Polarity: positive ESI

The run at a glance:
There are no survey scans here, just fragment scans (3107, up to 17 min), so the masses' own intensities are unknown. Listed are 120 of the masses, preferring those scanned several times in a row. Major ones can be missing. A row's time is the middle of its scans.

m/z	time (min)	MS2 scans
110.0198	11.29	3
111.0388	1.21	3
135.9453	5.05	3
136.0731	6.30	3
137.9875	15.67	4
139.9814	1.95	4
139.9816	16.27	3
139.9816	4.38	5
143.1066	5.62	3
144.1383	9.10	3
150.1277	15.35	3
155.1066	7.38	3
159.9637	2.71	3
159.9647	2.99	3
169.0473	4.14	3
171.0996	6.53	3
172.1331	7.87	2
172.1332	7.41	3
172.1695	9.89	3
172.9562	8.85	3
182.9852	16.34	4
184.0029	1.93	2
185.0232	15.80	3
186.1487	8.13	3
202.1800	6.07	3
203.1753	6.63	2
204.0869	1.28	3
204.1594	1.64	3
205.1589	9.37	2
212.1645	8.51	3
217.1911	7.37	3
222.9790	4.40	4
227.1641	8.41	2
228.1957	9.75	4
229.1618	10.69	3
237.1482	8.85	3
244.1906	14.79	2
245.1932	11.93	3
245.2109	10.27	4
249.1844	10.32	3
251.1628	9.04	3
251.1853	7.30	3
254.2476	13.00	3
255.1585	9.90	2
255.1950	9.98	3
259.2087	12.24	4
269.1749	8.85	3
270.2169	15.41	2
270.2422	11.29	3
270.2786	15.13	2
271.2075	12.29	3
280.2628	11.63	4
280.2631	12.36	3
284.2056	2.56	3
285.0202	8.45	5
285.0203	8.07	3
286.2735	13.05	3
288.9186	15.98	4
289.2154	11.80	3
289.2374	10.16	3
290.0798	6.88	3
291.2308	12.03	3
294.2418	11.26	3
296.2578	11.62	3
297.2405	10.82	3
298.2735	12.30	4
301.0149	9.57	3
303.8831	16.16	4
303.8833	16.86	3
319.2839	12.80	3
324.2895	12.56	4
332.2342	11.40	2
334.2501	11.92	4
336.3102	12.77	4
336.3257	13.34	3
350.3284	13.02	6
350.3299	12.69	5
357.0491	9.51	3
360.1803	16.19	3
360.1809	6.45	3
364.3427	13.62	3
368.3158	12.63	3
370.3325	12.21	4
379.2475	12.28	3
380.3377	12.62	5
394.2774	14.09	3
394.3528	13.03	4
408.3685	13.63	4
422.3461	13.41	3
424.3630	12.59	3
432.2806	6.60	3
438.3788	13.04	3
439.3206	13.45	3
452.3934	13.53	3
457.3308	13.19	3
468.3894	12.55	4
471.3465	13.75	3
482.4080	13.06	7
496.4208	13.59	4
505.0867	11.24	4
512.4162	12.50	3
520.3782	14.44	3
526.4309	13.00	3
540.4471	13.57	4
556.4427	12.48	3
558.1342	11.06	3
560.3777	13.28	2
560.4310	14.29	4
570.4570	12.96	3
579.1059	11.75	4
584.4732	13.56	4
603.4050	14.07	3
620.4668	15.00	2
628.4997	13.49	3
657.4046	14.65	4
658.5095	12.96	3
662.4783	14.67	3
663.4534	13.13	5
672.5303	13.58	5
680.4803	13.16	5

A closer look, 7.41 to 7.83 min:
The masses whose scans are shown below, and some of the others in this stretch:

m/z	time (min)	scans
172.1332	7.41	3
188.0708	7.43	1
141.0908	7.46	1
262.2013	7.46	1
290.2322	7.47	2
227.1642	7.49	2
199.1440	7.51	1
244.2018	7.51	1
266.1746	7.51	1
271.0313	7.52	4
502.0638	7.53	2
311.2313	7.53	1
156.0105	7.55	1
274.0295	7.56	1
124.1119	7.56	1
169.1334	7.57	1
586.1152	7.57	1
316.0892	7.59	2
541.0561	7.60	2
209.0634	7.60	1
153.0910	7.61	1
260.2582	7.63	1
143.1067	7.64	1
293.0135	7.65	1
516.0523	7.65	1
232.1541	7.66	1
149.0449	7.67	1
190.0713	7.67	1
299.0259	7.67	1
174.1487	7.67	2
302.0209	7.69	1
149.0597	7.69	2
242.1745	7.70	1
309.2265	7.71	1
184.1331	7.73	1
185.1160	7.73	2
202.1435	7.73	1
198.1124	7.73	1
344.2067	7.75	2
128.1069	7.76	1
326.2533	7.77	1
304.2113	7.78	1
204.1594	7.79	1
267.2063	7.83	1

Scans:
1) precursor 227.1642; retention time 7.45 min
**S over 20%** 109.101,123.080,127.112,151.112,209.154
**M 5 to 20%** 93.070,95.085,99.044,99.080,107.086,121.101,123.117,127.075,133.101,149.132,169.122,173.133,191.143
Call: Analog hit: 7-methylidene-10-oxo-4-propan-2-ylundec-5-enoic acid | C=C(C=CC(CCC(=O)O)C(C)C)CCC(C)=O | [M+H]+ | delta -26.0157 | -C2H2. That gives C13H22O3 ([M+H]+). The scaffold is a hypothesis.
Assigned peaks:
93.070 C7H9+
95.085 C7H11+
99.044 C5H7O2+
107.086 C8H11+
109.101 C8H13+
121.101 C9H13+
123.080 C8H11O+
123.117 C9H15+
127.075 C7H11O2+
127.112 C8H15O+
133.101 C10H13+
149.132 C11H17+
151.112 C10H15O+
169.122 C10H17O2+
173.133 C13H17+
191.143 C13H19O+
209.154 C13H21O2+

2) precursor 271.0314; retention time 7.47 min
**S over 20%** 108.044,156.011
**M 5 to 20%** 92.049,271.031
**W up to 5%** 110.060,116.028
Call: Neutral formula C9H10N4O2S2 ([M+H]+); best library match sulfamethizole, SMILES Cc1nnc(NS(=O)(=O)c2ccc(N)cc2)s1. (Benzenoids / Benzene and substituted derivatives).
Assigned peaks:
92.049 C6H6N+ (*c1ccc(N)cc1)
108.044 C6H6NO+
110.060 C6H8NO+
116.028 C3H6N3S+
156.011 C6H6NO2S+ (*S(=O)(=O)c1ccc(N)cc1)
271.031 C9H11N4O2S2+ precursor

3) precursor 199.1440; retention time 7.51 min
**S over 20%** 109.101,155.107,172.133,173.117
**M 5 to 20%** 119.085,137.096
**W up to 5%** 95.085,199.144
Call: Composition C10H19N2O2+; not identified further. Confidence 0.97.
Assigned peaks:
95.085 C7H11+
109.101 C8H13+
119.085 C9H11+
137.096 C9H13O+
155.107 C9H15O2+
172.133 C9H18NO2+
199.144 C10H19N2O2+ precursor

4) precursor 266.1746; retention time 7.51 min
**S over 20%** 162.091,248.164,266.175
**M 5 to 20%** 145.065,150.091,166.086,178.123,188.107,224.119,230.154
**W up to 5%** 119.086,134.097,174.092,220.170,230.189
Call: Composition C15H24NO3+; not identified further. Confidence 1.00.
Assigned peaks:
119.086 C9H11+
134.097 C9H12N+
145.065 C10H9O+
150.091 C9H12NO+
162.091 C10H12NO+
166.086 C9H12NO2+
178.123 C11H16NO+
188.107 C12H14NO+
220.170 C14H22NO+
230.154 C15H20NO+
248.164 C15H22NO2+
266.175 C15H24NO3+ precursor

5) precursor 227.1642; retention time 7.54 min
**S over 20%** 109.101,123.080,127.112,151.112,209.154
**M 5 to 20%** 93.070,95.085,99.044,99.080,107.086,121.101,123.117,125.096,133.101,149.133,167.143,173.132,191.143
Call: Composition C13H23O3+; not identified further. Confidence 1.00.
Assigned peaks:
93.070 C7H9+
95.085 C7H11+
99.044 C5H7O2+
99.080 C6H11O+
107.086 C8H11+
109.101 C8H13+
121.101 C9H13+
123.080 C8H11O+
123.117 C9H15+
125.096 C8H13O+
127.112 C8H15O+
133.101 C10H13+
149.133 C11H17+
151.112 C10H15O+
167.143 C11H19O+
173.132 C13H17+
191.143 C13H19O+
209.154 C13H21O2+

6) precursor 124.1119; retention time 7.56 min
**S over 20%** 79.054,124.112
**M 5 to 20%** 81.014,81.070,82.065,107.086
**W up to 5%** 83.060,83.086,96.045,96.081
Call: Composition C8H14N+; not identified further. Confidence 0.95.
Assigned peaks:
79.054 C6H7+
81.070 C6H9+
82.065 C5H8N+
83.086 C6H11+
96.081 C6H10N+
107.086 C8H11+
124.112 C8H14N+ precursor

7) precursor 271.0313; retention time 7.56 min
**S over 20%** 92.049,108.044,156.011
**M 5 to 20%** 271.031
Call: Putatively sulfamethizole (C9H10N4O2S2, [M+H]+): Cc1nnc(NS(=O)(=O)c2ccc(N)cc2)s1. Class: Benzenoids / Benzene and substituted derivatives.
Assigned peaks:
92.049 C6H6N+ (*c1ccc(N)cc1)
108.044 C6H6NO+
156.011 C6H6NO2S+ (*S(=O)(=O)c1ccc(N)cc1)
271.031 C9H11N4O2S2+ precursor

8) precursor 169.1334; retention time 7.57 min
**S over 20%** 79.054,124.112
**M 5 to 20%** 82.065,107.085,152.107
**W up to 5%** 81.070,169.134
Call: Composition C9H17N2O+; not identified further. Confidence 1.00.
Assigned peaks:
79.054 C6H7+
81.070 C6H9+
82.065 C5H8N+
107.085 C8H11+
124.112 C8H14N+
152.107 C9H14NO+
169.134 C9H17N2O+ precursor

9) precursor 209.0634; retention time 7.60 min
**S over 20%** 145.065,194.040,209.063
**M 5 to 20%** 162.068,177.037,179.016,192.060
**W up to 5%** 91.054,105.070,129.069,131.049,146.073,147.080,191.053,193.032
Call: Likely formula C11H12O2S ([M+H]+, ion C11H13O2S+). Confidence 0.83.
Chance of each structure for C11H12O2S [M+H]+:
2,5-dimethyl-3-[(S)-methylsulfinyl]-1-benzofuran, Cc1ccc2oc(C)c(S(C)=O)c2c1: 0.21
5-methylsulfinyl-3,4-dihydro-2H-naphthalen-1-one, CS(=O)c1cccc2c1CCCC2=O: 0.04
something else: 0.75
Assigned peaks:
91.054 C7H7+
105.070 C8H9+
129.069 C10H9+
131.049 C9H7O+
145.065 C10H9O+
147.080 C10H11O+
162.068 C10H10O2+•
177.037 C10H9OS+
179.016 C9H7O2S+
191.053 C11H11OS+
192.060 C11H12OS+•
193.032 C10H9O2S+
194.040 C10H10O2S+•
209.063 C11H13O2S+ precursor

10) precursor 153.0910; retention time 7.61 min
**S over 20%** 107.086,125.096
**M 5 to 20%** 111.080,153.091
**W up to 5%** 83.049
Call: Composition C9H13O2+; not identified further. Confidence 1.00.
Assigned peaks:
83.049 C5H7O+
107.086 C8H11+
111.080 C7H11O+
125.096 C8H13O+
153.091 C9H13O2+ precursor

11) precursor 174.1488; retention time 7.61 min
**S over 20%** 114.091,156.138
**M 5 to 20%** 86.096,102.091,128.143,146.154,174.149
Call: Likely formula C9H19NO2 ([M+H]+, ion C9H20NO2+). Confidence 0.79.
Assigned peaks:
86.096 C5H12N+
102.091 C5H12NO+
114.091 C6H12NO+
128.143 C8H18N+
146.154 C8H20NO+
156.138 C9H18NO+
174.149 C9H20NO2+ precursor

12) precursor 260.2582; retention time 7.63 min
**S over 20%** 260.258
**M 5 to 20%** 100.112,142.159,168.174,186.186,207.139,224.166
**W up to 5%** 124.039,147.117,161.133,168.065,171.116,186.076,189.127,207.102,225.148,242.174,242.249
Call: Likely formula C15H33NO2 ([M+H]+, ion C15H34NO2+).

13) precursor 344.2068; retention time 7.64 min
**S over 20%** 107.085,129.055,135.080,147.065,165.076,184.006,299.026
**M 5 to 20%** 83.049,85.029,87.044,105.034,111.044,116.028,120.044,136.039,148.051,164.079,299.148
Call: Tentative composition C17H30NO6+. Confidence 0.64.
Assigned peaks:
83.049 C5H7O+
85.029 C4H5O2+
87.044 C4H7O2+
105.034 C7H5O+
107.085 C8H11+
111.044 C6H7O2+
129.055 C6H9O3+
135.080 C9H11O+
147.065 C6H11O4+
165.076 C6H13O5+
299.148 C15H23O6+

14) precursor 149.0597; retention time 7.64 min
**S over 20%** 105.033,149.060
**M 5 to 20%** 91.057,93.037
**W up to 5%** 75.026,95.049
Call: Likely formula C9H8O2 ([M+H]+, ion C9H9O2+). Confidence 0.96.
Chance of each structure for C9H8O2 [M+H]+:
Cinnamic acid, O=C(O)C=Cc1ccccc1: 0.39
Vinyl benzoate, C=COC(=O)c1ccccc1: 0.14
2-(cyclohexa-1,3-dien-5-yn-1-yloxymethyl)oxirane, c1cccc(OCC2CO2)c#1: 0.08
something else: 0.39
Assigned peaks:
95.049 C6H7O+
105.033 C7H5O+
149.060 C9H9O2+ precursor

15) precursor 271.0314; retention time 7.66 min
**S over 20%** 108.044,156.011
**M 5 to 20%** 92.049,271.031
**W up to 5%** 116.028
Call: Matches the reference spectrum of sulfamethizole. Formula C9H10N4O2S2, ion [M+H]+, structure Cc1nnc(NS(=O)(=O)c2ccc(N)cc2)s1. Compound class: Benzenoids / Benzene and substituted derivatives.
Assigned peaks:
92.049 C6H6N+ (*c1ccc(N)cc1)
108.044 C6H6NO+
116.028 C3H6N3S+
156.011 C6H6NO2S+ (*S(=O)(=O)c1ccc(N)cc1)
271.031 C9H11N4O2S2+ precursor

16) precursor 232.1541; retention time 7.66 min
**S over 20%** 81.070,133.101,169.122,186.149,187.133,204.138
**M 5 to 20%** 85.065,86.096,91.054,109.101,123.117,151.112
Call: Composition C11H22NO4+; not identified further. Confidence 0.99.
Assigned peaks:
81.070 C6H9+
85.065 C5H9O+
91.054 C7H7+
109.101 C8H13+
123.117 C9H15+
133.101 C10H13+
151.112 C10H15O+
169.122 C10H17O2+
186.149 C10H20NO2+
187.133 C10H19O3+

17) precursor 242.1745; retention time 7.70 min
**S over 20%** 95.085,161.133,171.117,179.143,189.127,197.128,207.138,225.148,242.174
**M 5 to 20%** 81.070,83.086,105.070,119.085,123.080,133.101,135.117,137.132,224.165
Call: Composition C13H24NO3+; not identified further. Confidence 0.99.
Assigned peaks:
81.070 C6H9+
83.086 C6H11+
95.085 C7H11+
105.070 C8H9+
119.085 C9H11+
123.080 C8H11O+
133.101 C10H13+
135.117 C10H15+
137.132 C10H17+
161.133 C12H17+
171.117 C13H15+
179.143 C12H19O+
189.127 C13H17O+
207.138 C13H19O2+
224.165 C13H22NO2+
225.148 C13H21O3+
242.174 C13H24NO3+ precursor

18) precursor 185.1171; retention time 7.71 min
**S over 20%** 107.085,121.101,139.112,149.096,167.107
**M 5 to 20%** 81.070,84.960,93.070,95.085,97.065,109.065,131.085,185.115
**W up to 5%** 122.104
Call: Composition C10H17O3+; not identified further. Confidence 1.00.
Assigned peaks:
81.070 C6H9+
93.070 C7H9+
95.085 C7H11+
97.065 C6H9O+
107.085 C8H11+
109.065 C7H9O+
121.101 C9H13+
131.085 C10H11+
139.112 C9H15O+
149.096 C10H13O+
167.107 C10H15O2+
185.115 C10H17O3+ precursor

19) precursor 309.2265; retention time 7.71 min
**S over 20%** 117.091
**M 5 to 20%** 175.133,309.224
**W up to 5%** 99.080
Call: Composition C15H33O6+; not identified further. Confidence 1.00. Class: Organooxygen compounds.
Assigned peaks:
99.080 C6H11O+
117.091 C6H13O2+
175.133 C9H19O3+
309.224 C15H33O6+ precursor

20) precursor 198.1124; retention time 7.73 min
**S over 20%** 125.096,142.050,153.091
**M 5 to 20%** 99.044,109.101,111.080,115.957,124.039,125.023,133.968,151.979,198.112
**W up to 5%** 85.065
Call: Composition C10H16NO3+; not identified further. Confidence 0.99.
Assigned peaks:
85.065 C5H9O+
99.044 C5H7O2+
109.101 C8H13+
111.080 C7H11O+
124.039 C6H6NO2+
125.023 C6H5O3+
125.096 C8H13O+
142.050 C6H8NO3+
153.091 C9H13O2+
198.112 C10H16NO3+ precursor

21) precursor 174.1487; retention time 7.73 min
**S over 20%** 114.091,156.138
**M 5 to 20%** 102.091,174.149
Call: Likely formula C9H19NO2 ([M+H]+, ion C9H20NO2+). Confidence 0.97.
Chance of each structure for C9H19NO2 [M+H]+:
CCCCN(C=O)CCC(C)O (in silico): 0.09
CCCCN(C=O)CCCCO (in silico): 0.03
something else: 0.88
Assigned peaks:
102.091 C5H12NO+
114.091 C6H12NO+
156.138 C9H18NO+
174.149 C9H20NO2+ precursor

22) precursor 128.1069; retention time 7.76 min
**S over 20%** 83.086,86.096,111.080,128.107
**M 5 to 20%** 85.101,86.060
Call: Composition C7H14NO+; not identified further. Confidence 1.00.
Assigned peaks:
83.086 C6H11+
85.101 C6H13+
86.060 C4H8NO+
86.096 C5H12N+
111.080 C7H11O+
128.107 C7H14NO+ precursor

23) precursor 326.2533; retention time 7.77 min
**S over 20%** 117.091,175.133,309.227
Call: Tentatively PPG (5), CC(O)COC(C)COC(C)COC(C)COC(C)CO or a related isomer (C15H32O6, [M+NH4]+). Confidence 0.57. Class: Organooxygen compounds.
Chance of each structure for C15H32O6 [M+NH4]+:
PPG (5), CC(O)COC(C)COC(C)COC(C)COC(C)CO: 0.33
OCCCOCCCOCCCOCCCOCCCO: 0.22
CC(O)COCC(C)OCC(C)OCC(C)OCC(C)O (in silico): 0.06
CC(O)COC(C)COCC(C)OCC(C)OCC(C)O: 0.04
CC(O)COCC(C)OC(C)COCC(C)OC(C)CO: 0.03
something else: 0.32
Assigned peaks:
117.091 C6H13O2+
175.133 C9H19O3+
309.227 C15H33O6+

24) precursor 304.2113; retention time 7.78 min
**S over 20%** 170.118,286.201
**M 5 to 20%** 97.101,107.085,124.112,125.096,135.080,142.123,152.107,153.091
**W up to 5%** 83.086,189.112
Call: Likely formula C15H29NO5 ([M+H]+, ion C15H30NO5+). Confidence 0.80. Class: Fatty Acyls.
Chance of each structure for C15H29NO5 [M+H]+:
CCOCCOCCOC(=O)CCCCCCCC(N)=O (in silico): 0.13
something else: 0.87
Assigned peaks:
83.086 C6H11+
97.101 C7H13+
107.085 C8H11+
124.112 C8H14N+
125.096 C8H13O+
135.080 C9H11O+
142.123 C8H16NO+
152.107 C9H14NO+
153.091 C9H13O2+
170.118 C9H16NO2+
189.112 C9H17O4+
286.201 C15H28NO4+

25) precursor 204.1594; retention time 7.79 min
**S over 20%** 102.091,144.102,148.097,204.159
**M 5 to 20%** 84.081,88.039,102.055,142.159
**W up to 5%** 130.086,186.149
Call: Composition C10H22NO3+; not identified further. Confidence 1.00. Class: Carboxylic acids and derivatives.
Assigned peaks:
84.081 C5H10N+
88.039 C3H6NO2+
102.055 C4H8NO2+
102.091 C5H12NO+
130.086 C6H12NO2+
142.159 C9H20N+
144.102 C7H14NO2+
148.097 C6H14NO3+
186.149 C10H20NO2+
204.159 C10H22NO3+ precursor

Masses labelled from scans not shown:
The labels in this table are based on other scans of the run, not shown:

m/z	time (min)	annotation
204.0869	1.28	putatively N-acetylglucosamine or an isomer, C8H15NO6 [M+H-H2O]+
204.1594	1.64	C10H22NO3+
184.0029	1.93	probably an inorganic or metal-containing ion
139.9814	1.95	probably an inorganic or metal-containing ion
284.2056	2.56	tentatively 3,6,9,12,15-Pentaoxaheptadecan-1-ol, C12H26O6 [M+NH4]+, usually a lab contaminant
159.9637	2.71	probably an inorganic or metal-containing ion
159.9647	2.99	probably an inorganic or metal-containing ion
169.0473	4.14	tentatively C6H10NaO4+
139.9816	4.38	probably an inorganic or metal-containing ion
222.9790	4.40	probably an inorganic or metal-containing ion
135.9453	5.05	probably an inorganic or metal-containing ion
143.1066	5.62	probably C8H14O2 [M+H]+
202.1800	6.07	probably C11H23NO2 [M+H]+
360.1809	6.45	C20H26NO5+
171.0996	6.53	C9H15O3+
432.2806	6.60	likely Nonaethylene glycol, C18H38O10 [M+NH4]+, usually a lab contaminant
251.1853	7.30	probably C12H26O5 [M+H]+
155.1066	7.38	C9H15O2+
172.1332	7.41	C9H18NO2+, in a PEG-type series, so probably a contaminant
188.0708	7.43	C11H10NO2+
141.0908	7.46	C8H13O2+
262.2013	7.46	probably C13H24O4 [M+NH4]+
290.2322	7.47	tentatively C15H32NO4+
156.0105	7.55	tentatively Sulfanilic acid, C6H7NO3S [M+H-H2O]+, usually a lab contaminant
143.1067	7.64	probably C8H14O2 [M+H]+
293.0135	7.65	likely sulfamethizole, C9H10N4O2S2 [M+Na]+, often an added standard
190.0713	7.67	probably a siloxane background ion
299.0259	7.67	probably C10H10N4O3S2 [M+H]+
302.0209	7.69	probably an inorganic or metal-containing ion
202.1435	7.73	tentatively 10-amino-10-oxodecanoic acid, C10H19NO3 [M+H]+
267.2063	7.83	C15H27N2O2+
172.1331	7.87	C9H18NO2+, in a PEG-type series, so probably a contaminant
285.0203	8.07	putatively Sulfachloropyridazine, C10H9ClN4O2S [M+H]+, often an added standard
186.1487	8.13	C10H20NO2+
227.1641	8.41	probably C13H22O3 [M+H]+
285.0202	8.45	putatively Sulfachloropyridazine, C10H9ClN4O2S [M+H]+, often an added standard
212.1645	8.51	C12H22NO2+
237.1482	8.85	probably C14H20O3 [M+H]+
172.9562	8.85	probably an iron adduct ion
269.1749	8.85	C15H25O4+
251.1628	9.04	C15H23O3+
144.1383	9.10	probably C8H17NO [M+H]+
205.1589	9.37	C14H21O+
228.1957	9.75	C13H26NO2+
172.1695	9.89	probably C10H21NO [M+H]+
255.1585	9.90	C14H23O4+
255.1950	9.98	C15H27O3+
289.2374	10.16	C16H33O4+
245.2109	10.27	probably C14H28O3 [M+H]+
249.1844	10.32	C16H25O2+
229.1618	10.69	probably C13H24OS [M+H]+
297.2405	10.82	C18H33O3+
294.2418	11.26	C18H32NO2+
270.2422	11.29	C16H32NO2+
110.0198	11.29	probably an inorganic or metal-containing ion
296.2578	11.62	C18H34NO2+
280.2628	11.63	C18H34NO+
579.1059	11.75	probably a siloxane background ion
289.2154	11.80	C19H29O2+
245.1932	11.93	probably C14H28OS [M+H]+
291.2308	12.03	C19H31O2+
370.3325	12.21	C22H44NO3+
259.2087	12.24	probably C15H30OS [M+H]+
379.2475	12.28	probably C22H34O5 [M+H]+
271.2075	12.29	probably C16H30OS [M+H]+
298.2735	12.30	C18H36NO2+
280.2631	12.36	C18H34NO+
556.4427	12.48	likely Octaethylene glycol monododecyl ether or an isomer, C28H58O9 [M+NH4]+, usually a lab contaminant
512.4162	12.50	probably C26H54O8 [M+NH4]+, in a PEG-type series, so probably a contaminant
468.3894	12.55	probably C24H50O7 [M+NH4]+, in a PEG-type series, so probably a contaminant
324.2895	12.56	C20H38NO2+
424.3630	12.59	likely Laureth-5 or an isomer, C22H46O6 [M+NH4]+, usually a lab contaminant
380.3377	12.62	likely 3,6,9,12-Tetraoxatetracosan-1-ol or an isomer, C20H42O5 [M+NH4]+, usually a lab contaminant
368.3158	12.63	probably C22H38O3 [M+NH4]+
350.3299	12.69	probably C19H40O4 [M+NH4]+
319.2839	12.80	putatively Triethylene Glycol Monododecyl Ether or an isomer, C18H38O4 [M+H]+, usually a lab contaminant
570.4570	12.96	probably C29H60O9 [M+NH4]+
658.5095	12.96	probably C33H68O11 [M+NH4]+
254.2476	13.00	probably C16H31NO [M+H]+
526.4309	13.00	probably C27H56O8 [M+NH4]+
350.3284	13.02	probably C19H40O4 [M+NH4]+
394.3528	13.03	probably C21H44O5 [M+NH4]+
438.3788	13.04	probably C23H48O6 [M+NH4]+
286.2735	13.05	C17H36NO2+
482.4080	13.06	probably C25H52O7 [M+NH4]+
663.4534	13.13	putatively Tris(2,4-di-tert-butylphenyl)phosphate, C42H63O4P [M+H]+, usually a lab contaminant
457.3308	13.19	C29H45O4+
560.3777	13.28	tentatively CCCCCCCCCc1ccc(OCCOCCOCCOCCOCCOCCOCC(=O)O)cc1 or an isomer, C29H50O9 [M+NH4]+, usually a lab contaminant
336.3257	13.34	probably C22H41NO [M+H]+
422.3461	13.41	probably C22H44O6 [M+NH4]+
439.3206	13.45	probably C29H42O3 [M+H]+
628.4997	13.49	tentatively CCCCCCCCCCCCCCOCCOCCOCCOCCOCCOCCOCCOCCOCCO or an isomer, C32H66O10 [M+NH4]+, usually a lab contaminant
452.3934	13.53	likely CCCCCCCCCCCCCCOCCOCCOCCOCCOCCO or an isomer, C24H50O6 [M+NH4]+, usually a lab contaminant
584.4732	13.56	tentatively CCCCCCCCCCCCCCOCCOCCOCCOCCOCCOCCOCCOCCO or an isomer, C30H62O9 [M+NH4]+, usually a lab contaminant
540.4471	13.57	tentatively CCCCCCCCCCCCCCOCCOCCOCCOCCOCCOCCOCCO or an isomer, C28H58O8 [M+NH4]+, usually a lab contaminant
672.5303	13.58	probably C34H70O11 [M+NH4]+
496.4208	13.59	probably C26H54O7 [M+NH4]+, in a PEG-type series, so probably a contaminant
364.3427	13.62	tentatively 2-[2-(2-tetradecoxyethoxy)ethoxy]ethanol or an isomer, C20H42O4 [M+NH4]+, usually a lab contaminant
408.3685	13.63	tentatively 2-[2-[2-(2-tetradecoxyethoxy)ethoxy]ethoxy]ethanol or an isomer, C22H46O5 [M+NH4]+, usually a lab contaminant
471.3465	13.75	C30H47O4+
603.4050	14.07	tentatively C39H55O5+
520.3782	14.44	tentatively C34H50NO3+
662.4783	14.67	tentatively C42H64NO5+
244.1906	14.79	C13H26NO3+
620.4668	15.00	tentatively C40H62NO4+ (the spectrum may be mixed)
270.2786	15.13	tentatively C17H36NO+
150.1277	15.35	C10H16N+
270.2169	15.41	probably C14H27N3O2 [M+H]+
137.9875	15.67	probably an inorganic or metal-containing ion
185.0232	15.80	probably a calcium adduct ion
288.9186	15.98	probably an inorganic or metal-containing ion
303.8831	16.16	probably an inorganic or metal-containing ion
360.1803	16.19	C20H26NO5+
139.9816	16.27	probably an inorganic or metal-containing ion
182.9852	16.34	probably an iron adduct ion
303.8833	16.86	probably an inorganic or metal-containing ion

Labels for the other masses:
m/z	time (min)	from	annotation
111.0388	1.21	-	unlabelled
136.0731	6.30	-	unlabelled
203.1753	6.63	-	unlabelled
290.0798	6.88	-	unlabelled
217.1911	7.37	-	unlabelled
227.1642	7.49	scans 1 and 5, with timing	probably [M+H-H2O]+ of the molecule that gives 262.2013 (C13H24O4)
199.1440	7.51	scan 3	C10H19N2O2+
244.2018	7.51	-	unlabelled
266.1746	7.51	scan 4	C15H24NO3+
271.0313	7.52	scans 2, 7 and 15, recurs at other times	putatively sulfamethizole, C9H10N4O2S2 [M+H]+, often an added standard (perhaps background, or a peak's tail)
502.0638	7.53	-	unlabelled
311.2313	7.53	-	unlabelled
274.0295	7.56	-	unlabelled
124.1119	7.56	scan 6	C8H14N+
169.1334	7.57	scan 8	C9H17N2O+
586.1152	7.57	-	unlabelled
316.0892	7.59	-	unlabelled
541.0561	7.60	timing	probably [2M+H]+ of the molecule that gives 293.0135 (likely sulfamethizole), often an added standard
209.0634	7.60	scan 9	probably C11H12O2S [M+H]+
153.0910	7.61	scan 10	C9H13O2+
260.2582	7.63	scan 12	probably C15H33NO2 [M+H]+
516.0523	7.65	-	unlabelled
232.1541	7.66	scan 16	C11H22NO4+
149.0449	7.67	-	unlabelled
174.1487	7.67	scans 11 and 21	probably C9H19NO2 [M+H]+
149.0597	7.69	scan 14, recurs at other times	probably C9H8O2 [M+H]+ (perhaps background, or a peak's tail)
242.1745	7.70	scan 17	C13H24NO3+
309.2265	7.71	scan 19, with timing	probably [M+H]+ of the molecule that gives 326.2533 (tentatively PPG (5) or an isomer), usually a lab contaminant
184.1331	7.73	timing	probably [M+H-H2O]+ of the molecule that gives 202.1435 (tentatively 10-amino-10-oxodecanoic acid)
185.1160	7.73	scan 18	C10H17O3+
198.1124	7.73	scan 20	C10H16NO3+
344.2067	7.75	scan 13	tentatively C17H30NO6+
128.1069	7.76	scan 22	C7H14NO+, in a PEG-type series, so probably a contaminant
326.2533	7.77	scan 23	tentatively PPG (5) or an isomer, C15H32O6 [M+NH4]+, usually a lab contaminant
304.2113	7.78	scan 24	probably C15H29NO5 [M+H]+, in a PEG-type series, so probably a contaminant
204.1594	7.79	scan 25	C10H22NO3+
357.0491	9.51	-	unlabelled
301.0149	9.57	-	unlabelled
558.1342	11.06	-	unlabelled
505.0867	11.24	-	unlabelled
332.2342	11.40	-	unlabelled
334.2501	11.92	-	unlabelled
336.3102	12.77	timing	probably [M+NH4]+ of the molecule that gives 319.2839 (putatively Triethylene Glycol Monododecyl Ether or an isomer), usually a lab contaminant
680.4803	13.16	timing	probably [M+NH4]+ of the molecule that gives 663.4534 (putatively Tris(2,4-di-tert-butylphenyl)phosphate), usually a lab contaminant
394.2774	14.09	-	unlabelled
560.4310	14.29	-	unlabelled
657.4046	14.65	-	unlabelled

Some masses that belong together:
- At 7.46 min, 2 masses probably come from one molecule, C13H24O4: 262.2013 [M+NH4]+ and 227.1642 [M+H-H2O]+.
- At 7.65 min, 2 masses probably come from one molecule, likely sulfamethizole (C9H10N4O2S2), often an added standard: 293.0135 [M+Na]+ and 541.0561 [2M+H]+.
- At 7.73 min, 2 masses probably come from one molecule, tentatively 10-amino-10-oxodecanoic acid (C10H19NO3): 202.1435 [M+H]+ and 184.1331 [M+H-H2O]+.
- At 7.77 min, 2 masses probably come from one molecule, tentatively PPG (5) or an isomer (C15H32O6), usually a lab contaminant: 326.2533 [M+NH4]+ and 309.2265 [M+H]+.
- At 12.80 min, 2 masses probably come from one molecule, putatively Triethylene Glycol Monododecyl Ether or an isomer (C18H38O4), usually a lab contaminant: 319.2839 [M+H]+ and 336.3102 [M+NH4]+.
- At 13.13 min, 2 masses probably come from one molecule, putatively Tris(2,4-di-tert-butylphenyl)phosphate (C42H63O4P), usually a lab contaminant: 663.4534 [M+H]+ and 680.4803 [M+NH4]+.